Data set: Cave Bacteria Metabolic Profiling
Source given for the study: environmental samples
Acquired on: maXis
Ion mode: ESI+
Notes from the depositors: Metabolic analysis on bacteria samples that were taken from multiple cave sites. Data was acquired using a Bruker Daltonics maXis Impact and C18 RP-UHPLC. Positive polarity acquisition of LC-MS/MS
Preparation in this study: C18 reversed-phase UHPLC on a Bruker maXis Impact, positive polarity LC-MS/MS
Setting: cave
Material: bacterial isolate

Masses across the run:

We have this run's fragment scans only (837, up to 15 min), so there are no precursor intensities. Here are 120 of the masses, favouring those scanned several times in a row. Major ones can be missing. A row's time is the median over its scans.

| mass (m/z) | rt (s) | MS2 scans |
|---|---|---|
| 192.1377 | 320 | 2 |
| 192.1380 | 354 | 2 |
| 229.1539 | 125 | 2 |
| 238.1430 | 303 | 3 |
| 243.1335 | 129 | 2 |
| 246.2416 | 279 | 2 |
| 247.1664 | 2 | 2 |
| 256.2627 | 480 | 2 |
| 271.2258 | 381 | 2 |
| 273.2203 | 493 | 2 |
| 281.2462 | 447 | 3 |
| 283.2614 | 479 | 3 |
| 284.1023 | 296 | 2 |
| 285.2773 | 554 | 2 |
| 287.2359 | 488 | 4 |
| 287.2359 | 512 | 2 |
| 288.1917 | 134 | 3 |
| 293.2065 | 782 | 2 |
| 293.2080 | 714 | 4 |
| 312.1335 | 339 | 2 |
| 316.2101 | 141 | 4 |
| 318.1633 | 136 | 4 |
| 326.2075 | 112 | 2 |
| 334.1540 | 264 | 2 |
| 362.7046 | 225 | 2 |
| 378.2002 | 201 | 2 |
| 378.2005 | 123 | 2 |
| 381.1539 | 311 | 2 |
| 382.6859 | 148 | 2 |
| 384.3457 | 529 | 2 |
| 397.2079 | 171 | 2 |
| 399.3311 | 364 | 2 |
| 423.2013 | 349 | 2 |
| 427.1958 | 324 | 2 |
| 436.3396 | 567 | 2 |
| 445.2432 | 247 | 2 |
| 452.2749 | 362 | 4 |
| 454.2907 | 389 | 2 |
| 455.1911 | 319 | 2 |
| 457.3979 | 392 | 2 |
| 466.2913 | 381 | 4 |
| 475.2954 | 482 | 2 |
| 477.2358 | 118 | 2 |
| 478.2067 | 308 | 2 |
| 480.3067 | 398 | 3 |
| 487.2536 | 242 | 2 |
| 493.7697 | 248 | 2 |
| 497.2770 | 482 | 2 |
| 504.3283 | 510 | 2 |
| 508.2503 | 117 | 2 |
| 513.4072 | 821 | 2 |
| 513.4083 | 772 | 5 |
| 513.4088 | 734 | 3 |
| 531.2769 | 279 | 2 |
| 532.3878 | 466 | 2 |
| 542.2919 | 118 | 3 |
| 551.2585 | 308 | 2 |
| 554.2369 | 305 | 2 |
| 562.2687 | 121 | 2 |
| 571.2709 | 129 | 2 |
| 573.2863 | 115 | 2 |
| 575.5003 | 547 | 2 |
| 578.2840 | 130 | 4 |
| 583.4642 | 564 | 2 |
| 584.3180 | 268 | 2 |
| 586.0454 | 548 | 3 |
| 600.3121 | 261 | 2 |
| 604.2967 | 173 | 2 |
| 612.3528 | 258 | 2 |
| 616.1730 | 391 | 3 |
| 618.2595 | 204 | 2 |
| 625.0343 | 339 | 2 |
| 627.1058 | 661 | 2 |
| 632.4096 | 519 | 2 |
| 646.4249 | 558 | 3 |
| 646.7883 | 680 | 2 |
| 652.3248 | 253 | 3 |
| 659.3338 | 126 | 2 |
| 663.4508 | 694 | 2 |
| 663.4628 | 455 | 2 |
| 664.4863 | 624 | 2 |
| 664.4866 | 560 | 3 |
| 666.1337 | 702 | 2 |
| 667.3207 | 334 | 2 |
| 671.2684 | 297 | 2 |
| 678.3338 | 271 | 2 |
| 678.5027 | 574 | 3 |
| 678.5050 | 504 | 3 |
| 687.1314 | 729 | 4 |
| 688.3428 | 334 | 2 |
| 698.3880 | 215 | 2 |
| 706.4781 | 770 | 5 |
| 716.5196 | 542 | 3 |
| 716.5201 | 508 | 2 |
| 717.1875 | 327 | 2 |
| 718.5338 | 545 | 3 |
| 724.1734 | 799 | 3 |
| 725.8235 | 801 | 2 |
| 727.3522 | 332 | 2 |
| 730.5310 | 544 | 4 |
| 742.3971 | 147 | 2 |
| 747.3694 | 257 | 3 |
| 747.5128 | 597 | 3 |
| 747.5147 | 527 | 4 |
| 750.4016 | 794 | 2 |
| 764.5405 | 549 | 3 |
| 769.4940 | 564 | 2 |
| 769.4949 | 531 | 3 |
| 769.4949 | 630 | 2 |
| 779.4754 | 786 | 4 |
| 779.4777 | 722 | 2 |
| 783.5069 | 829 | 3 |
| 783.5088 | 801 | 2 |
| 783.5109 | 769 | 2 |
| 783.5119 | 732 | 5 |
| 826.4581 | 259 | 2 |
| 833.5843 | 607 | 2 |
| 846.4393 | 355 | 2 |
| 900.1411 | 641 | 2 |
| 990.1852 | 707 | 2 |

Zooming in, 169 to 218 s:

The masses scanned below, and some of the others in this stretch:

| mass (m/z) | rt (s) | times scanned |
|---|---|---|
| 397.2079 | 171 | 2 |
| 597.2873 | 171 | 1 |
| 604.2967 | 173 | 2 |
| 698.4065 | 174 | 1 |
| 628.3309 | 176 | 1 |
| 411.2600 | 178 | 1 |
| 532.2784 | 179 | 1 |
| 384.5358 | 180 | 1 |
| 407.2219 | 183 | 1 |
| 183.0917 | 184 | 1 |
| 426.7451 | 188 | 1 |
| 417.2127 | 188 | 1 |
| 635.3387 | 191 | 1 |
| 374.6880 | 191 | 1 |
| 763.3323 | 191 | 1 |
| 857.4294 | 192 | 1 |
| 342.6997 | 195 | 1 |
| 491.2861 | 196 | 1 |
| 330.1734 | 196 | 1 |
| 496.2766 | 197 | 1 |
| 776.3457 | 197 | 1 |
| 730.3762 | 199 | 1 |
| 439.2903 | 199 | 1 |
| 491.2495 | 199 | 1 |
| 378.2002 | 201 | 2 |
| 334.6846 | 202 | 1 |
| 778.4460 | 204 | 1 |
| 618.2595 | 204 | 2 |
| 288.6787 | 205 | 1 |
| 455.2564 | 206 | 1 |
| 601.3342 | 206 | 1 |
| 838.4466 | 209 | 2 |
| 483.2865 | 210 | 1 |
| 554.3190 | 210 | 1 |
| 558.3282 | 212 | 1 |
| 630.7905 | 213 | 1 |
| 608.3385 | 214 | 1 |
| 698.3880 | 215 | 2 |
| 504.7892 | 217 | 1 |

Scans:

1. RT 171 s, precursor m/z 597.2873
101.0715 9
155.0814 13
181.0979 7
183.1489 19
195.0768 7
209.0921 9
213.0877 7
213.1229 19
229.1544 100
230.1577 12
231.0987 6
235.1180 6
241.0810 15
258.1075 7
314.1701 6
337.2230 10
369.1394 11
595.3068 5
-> Likely formula C26H40N6O10 ([M+H]+, ion C26H41N6O10+).
Annotated peaks:
m/z 101.0715 C4H9N2O+
m/z 155.0814 C7H11N2O2+
m/z 181.0979 C9H13N2O2+
m/z 183.1489 C10H19N2O+
m/z 195.0768 C9H11N2O3+
m/z 209.0921 C10H13N2O3+
m/z 213.1229 C10H17N2O3+
m/z 229.1544 C11H21N2O3+

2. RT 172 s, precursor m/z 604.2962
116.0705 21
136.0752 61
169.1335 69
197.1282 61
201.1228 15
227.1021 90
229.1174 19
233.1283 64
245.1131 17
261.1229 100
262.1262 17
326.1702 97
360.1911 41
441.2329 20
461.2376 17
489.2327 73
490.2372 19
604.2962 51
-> Likely beta-casochemotide-1, CC(C)C(NC(=O)C1CCCN1C(=O)C(N)Cc1ccc(O)cc1)C(=O)NC(CCC(=O)O)C(=O)N1CCCC1C(=O)O or a close isomer (C29H41N5O9, [M+H]+). Class: Polypeptides.
Annotated peaks:
m/z 116.0705 C5H10NO2+
m/z 136.0752 C8H10NO+
m/z 169.1335 C9H17N2O+
m/z 197.1282 C10H17N2O2+
m/z 201.1228 C9H17N2O3+
m/z 227.1021 C10H15N2O4+
m/z 229.1174 C10H17N2O4+
m/z 233.1283 C13H17N2O2+
m/z 245.1131 C10H17N2O5+
m/z 261.1229 C14H17N2O3+
m/z 461.2376 C23H33N4O6+
m/z 489.2327 C24H33N4O7+
m/z 604.2962 precursor

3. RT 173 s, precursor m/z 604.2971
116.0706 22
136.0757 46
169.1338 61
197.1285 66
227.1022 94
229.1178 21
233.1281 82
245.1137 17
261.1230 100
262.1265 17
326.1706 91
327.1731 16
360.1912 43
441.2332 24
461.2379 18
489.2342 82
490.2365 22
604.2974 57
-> Likely beta-casochemotide-1, CC(C)C(NC(=O)C1CCCN1C(=O)C(N)Cc1ccc(O)cc1)C(=O)NC(CCC(=O)O)C(=O)N1CCCC1C(=O)O or a close isomer (C29H41N5O9, [M+H]+). Class: Polypeptides.
Annotated peaks:
m/z 116.0706 C5H10NO2+
m/z 136.0757 C8H10NO+
m/z 169.1338 C9H17N2O+
m/z 197.1285 C10H17N2O2+
m/z 227.1022 C10H15N2O4+
m/z 229.1178 C10H17N2O4+
m/z 233.1281 C13H17N2O2+
m/z 245.1137 C10H17N2O5+
m/z 261.1230 C14H17N2O3+
m/z 461.2379 C23H33N4O6+
m/z 489.2342 C24H33N4O7+
m/z 604.2974 precursor

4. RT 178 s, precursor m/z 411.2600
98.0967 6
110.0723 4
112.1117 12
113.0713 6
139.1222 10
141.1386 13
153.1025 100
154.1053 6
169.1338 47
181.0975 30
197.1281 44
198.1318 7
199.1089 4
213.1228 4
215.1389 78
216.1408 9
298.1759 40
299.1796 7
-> Likely formula C20H34N4O5 ([M+H]+, ion C20H35N4O5+).
Annotated peaks:
m/z 98.0967 C6H12N+
m/z 110.0723 C5H8N3+
m/z 112.1117 C7H14N+
m/z 113.0713 C5H9N2O+
m/z 139.1222 C8H15N2+
m/z 141.1386 C8H17N2+
m/z 153.1025 C8H13N2O+
m/z 169.1338 C9H17N2O+
m/z 181.0975 C9H13N2O2+
m/z 197.1281 C10H17N2O2+
m/z 213.1228 C10H17N2O3+
m/z 215.1389 C10H19N2O3+
m/z 298.1759 C14H24N3O4+

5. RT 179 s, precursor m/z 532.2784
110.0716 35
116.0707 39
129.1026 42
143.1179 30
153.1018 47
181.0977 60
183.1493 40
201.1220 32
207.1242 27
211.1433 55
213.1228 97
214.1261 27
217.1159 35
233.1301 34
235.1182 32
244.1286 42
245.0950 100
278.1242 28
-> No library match. No formula scored well. Low-mass fragments fit 116.0707 C5H10NO2+.

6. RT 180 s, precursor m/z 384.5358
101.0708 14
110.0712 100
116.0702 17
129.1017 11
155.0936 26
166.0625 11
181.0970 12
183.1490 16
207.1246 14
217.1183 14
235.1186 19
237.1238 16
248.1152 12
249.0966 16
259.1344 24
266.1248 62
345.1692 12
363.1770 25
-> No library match. No formula scored well. Low-mass fragments fit 116.0702 C5H10NO2+, 101.0708 C4H9N2O+.

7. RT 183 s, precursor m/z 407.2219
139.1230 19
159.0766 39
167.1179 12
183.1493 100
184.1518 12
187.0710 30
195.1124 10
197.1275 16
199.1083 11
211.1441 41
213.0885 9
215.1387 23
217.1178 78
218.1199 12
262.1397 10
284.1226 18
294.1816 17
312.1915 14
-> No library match. No formula scored well.

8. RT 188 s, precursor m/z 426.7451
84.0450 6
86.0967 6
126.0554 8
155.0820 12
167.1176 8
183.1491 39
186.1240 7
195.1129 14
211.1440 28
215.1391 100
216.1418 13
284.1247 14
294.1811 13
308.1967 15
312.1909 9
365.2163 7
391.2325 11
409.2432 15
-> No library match. No formula scored well. Low-mass fragments fit 86.0967 C5H12N+, 84.0450 C4H6NO+.

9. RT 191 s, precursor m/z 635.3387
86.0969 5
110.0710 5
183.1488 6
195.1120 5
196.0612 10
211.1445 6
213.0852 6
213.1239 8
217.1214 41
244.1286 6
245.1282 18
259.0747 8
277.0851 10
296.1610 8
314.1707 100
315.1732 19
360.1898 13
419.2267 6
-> Likely formula C30H46N6O9 ([M+H]+, ion C30H47N6O9+).
Possible structures for C30H46N6O9 [M+H]+ (probability):
CC(C)CC(NC(=O)C1CCCN1C(=O)C1CCC(=O)N1)C(=O)N1CCCC1C(=O)N1CCCC1C(=O)NC(C(=O)O)C(C)O (in silico), p=10%
CCC(C)C(NC(=O)C1CCCN1C(=O)C1CCC(=O)N1)C(=O)N1CCCC1C(=O)N1CCCC1C(=O)NC(C(=O)O)C(C)O (in silico), p=3%
none of these, p=87%
Annotated peaks:
m/z 86.0969 C5H12N+
m/z 110.0710 C5H8N3+
m/z 183.1488 C10H19N2O+
m/z 195.1120 C10H15N2O2+
m/z 211.1445 C11H19N2O2+
m/z 213.1239 C10H17N2O3+
m/z 244.1286 C10H18N3O4+
m/z 245.1282 C14H17N2O2+
m/z 296.1610 C14H22N3O4+

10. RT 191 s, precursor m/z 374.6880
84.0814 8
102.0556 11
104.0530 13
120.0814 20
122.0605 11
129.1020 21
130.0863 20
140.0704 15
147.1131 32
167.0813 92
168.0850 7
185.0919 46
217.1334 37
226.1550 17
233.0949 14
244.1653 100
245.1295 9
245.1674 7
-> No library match. No formula scored well. Low-mass fragments fit 102.0556 C4H8NO2+, 84.0814 C5H10N+.

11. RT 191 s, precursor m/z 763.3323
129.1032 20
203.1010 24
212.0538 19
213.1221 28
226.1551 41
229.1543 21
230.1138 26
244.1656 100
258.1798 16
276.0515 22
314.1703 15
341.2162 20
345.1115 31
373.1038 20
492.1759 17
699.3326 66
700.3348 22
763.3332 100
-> Tentative composition C35H51N6O11S+.
Annotated peaks:
m/z 129.1032 C6H13N2O+
m/z 226.1551 C11H20N3O2+
m/z 229.1543 C11H21N2O3+
m/z 230.1138 C9H16N3O4+
m/z 244.1656 C11H22N3O3+
m/z 258.1798 C12H24N3O3+
m/z 763.3332 precursor

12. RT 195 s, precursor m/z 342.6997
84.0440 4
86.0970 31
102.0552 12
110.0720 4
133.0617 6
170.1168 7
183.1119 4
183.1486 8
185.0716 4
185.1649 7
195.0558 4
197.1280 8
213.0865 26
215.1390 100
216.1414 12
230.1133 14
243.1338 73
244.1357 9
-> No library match. No formula scored well. Low-mass fragments fit 102.0552 C4H8NO2+, 86.0970 C5H12N+.

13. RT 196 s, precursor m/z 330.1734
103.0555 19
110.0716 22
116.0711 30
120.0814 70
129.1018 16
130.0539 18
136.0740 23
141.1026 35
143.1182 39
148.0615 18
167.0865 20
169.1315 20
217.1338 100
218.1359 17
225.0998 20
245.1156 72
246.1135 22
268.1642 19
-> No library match. No formula scored well. Low-mass fragments fit 116.0711 C5H10NO2+.

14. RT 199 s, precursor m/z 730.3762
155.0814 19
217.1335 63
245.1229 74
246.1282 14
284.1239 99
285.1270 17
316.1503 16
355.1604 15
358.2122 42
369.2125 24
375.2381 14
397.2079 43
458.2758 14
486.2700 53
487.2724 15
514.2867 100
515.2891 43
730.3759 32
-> Tentative composition C35H52N7O10+. This ion alone may not settle the call.
Annotated peaks:
m/z 155.0814 C7H11N2O2+
m/z 217.1335 C13H17N2O+
m/z 730.3759 precursor

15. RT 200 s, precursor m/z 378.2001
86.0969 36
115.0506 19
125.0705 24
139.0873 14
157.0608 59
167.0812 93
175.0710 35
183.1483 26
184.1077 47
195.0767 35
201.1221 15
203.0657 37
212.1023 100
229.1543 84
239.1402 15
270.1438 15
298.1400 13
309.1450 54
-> Likely magnesium adduct ion: MgC18H30N2O5+.

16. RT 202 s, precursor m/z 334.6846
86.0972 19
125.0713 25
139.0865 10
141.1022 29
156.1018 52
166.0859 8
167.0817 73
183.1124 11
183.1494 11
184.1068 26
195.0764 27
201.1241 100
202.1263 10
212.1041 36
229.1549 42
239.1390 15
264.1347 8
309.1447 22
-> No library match. No formula scored well. Low-mass fragments fit 86.0972 C5H12N+.

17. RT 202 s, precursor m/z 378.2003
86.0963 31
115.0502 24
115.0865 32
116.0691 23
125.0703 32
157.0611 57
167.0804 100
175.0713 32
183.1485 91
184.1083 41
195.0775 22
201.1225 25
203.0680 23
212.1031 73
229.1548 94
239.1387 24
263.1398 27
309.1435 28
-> Likely magnesium adduct ion: MgC18H30N2O5+.

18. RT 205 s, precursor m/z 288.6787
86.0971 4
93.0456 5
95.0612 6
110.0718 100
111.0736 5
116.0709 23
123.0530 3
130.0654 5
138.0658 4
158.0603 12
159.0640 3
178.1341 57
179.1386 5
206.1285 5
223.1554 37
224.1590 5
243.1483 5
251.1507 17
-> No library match. No formula scored well.

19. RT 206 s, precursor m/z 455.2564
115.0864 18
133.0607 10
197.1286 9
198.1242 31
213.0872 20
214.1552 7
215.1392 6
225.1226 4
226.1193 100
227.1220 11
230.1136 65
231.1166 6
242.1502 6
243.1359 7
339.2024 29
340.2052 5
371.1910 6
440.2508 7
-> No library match. Candidate ion formulas, none certain: C23H39N2O5S+ 0.09. Low-mass fragments fit 115.0864 C5H11N2O+.

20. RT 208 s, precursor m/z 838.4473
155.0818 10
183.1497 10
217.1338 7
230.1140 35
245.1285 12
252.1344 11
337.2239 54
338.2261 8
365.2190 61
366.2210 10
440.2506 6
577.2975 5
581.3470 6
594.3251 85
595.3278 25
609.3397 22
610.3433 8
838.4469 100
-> Tentatively CCC(C)C(NC(=O)C1CCCN1C(=O)CNC(=O)C1CCCN1C(=O)C(Cc1ccccc1)NC(=O)C1CCCN1)C(=O)N1CCCC1C(=O)NC(CC(N)=O)C(=O)O or a related isomer (C41H59N9O10, [M+H]+). Class: Peptidomimetics.
Annotated peaks:
m/z 155.0818 C7H11N2O2+
m/z 183.1497 C10H19N2O+
m/z 217.1338 C13H17N2O+
m/z 838.4469 precursor

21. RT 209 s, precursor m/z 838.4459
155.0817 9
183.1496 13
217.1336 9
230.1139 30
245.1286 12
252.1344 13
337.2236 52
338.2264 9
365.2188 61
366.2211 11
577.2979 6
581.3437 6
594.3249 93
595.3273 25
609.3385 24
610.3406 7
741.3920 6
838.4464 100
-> Tentatively CCC(C)C(NC(=O)C1CCCN1C(=O)CNC(=O)C1CCCN1C(=O)C(Cc1ccccc1)NC(=O)C1CCCN1)C(=O)N1CCCC1C(=O)NC(CC(N)=O)C(=O)O or a related isomer (C41H59N9O10, [M+H]+). Class: Peptidomimetics.
Annotated peaks:
m/z 155.0817 C7H11N2O2+
m/z 183.1496 C10H19N2O+
m/z 217.1336 C13H17N2O+
m/z 741.3920 C36H53N8O9+ (loss of C5H7NO)
m/z 838.4464 precursor

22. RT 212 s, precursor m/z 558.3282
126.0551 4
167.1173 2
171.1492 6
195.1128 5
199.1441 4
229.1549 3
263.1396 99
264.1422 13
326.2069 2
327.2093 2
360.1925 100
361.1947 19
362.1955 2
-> Likely CC(C)C(N)C(=O)NC(C(=O)N1CCCC1C(=O)N1CCCC1C(=O)NC(Cc1ccccc1)C(=O)O)C(C)C or a close isomer (C29H43N5O6, [M+H]+). Class: Polypeptides.
Annotated peaks:
m/z 171.1492 C9H19N2O+
m/z 195.1128 C10H15N2O2+
m/z 199.1441 C10H19N2O2+
m/z 263.1396 C14H19N2O3+
m/z 360.1925 C19H26N3O4+

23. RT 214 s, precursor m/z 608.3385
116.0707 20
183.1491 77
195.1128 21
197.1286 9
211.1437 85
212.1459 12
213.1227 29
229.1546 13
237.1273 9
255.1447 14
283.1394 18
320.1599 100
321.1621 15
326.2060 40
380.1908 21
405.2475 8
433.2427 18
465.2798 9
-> Likely formula C28H45N7O8 ([M+H]+, ion C28H46N7O8+).
Annotated peaks:
m/z 116.0707 C5H10NO2+
m/z 183.1491 C10H19N2O+
m/z 195.1128 C10H15N2O2+
m/z 197.1286 C10H17N2O2+
m/z 211.1437 C11H19N2O2+
m/z 213.1227 C10H17N2O3+
m/z 229.1546 C11H21N2O3+
m/z 237.1273 C17H17O+

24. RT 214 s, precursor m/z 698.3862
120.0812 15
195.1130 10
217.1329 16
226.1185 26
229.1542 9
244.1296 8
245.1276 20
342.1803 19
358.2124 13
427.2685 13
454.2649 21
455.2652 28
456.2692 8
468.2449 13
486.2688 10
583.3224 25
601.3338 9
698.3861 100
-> Likely formula C35H51N7O8 ([M+H]+, ion C35H52N7O8+). Class: Polypeptides. A better scan would help confirm this.
Annotated peaks:
m/z 120.0812 C8H10N+
m/z 195.1130 C10H15N2O2+
m/z 217.1329 C13H17N2O+
m/z 226.1185 C10H16N3O3+
m/z 229.1542 C11H21N2O3+
m/z 245.1276 C14H17N2O2+
m/z 601.3338 C30H45N6O7+ (loss of C5H7NO)
m/z 698.3861 precursor

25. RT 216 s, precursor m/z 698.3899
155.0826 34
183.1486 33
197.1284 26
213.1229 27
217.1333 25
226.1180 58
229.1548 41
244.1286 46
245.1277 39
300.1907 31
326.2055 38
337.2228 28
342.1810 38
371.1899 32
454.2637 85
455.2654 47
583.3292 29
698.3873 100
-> Likely formula C35H51N7O8 ([M+H]+, ion C35H52N7O8+). Class: Polypeptides. A better scan would help confirm this.
Annotated peaks:
m/z 155.0826 C7H11N2O2+
m/z 183.1486 C10H19N2O+
m/z 197.1284 C10H17N2O2+
m/z 213.1229 C10H17N2O3+
m/z 217.1333 C13H17N2O+
m/z 226.1180 C10H16N3O3+
m/z 229.1548 C11H21N2O3+
m/z 245.1277 C14H17N2O2+
m/z 698.3873 precursor

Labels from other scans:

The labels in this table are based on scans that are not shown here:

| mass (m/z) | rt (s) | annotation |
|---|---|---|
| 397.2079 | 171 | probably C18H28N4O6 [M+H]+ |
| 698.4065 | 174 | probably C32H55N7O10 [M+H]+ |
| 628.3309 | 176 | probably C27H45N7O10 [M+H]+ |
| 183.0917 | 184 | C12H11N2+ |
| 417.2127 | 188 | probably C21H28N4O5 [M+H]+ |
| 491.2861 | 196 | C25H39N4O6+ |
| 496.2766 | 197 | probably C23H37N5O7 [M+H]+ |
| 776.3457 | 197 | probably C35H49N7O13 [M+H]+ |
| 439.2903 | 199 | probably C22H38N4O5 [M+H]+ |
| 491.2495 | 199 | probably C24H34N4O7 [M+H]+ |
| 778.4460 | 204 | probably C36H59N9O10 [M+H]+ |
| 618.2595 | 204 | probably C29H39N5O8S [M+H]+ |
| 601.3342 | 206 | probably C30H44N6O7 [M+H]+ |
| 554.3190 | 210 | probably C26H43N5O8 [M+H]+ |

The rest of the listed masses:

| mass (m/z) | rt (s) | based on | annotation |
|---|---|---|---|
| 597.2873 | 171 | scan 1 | probably C26H40N6O10 [M+H]+ |
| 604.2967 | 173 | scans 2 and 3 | likely beta-casochemotide-1 or an isomer, C29H41N5O9 [M+H]+ |
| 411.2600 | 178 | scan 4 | probably C20H34N4O5 [M+H]+ |
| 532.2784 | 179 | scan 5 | no label |
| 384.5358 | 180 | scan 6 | no label |
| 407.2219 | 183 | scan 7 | no label |
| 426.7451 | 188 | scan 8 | no label |
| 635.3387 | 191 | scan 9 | probably C30H46N6O9 [M+H]+ |
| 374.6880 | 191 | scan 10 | no label |
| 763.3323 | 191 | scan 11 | tentatively C35H51N6O11S+ |
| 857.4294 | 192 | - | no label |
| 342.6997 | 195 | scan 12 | no label |
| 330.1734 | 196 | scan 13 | no label |
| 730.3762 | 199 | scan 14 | tentatively C35H52N7O10+ |
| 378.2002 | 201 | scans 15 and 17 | probably a magnesium adduct ion |
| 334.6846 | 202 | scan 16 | no label |
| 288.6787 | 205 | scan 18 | no label |
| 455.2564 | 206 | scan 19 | no label |
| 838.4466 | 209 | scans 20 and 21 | tentatively CCC(C)C(NC(=O)C1CCCN1C(=O)CNC(=O)C1CCCN1C(=O)C(Cc1ccccc1)NC(=O)C1CCCN1)C(=O)N1CCCC1C(=O)NC(CC(N)=O)C(=O)O or an isomer, C41H59N9O10 [M+H]+ |
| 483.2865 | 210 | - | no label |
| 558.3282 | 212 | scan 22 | likely CC(C)C(N)C(=O)NC(C(=O)N1CCCC1C(=O)N1CCCC1C(=O)NC(Cc1ccccc1)C(=O)O)C(C)C or an isomer, C29H43N5O6 [M+H]+ |
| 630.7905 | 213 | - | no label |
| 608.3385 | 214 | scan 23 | probably C28H45N7O8 [M+H]+ |
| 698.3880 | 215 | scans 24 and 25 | probably C35H51N7O8 [M+H]+ |
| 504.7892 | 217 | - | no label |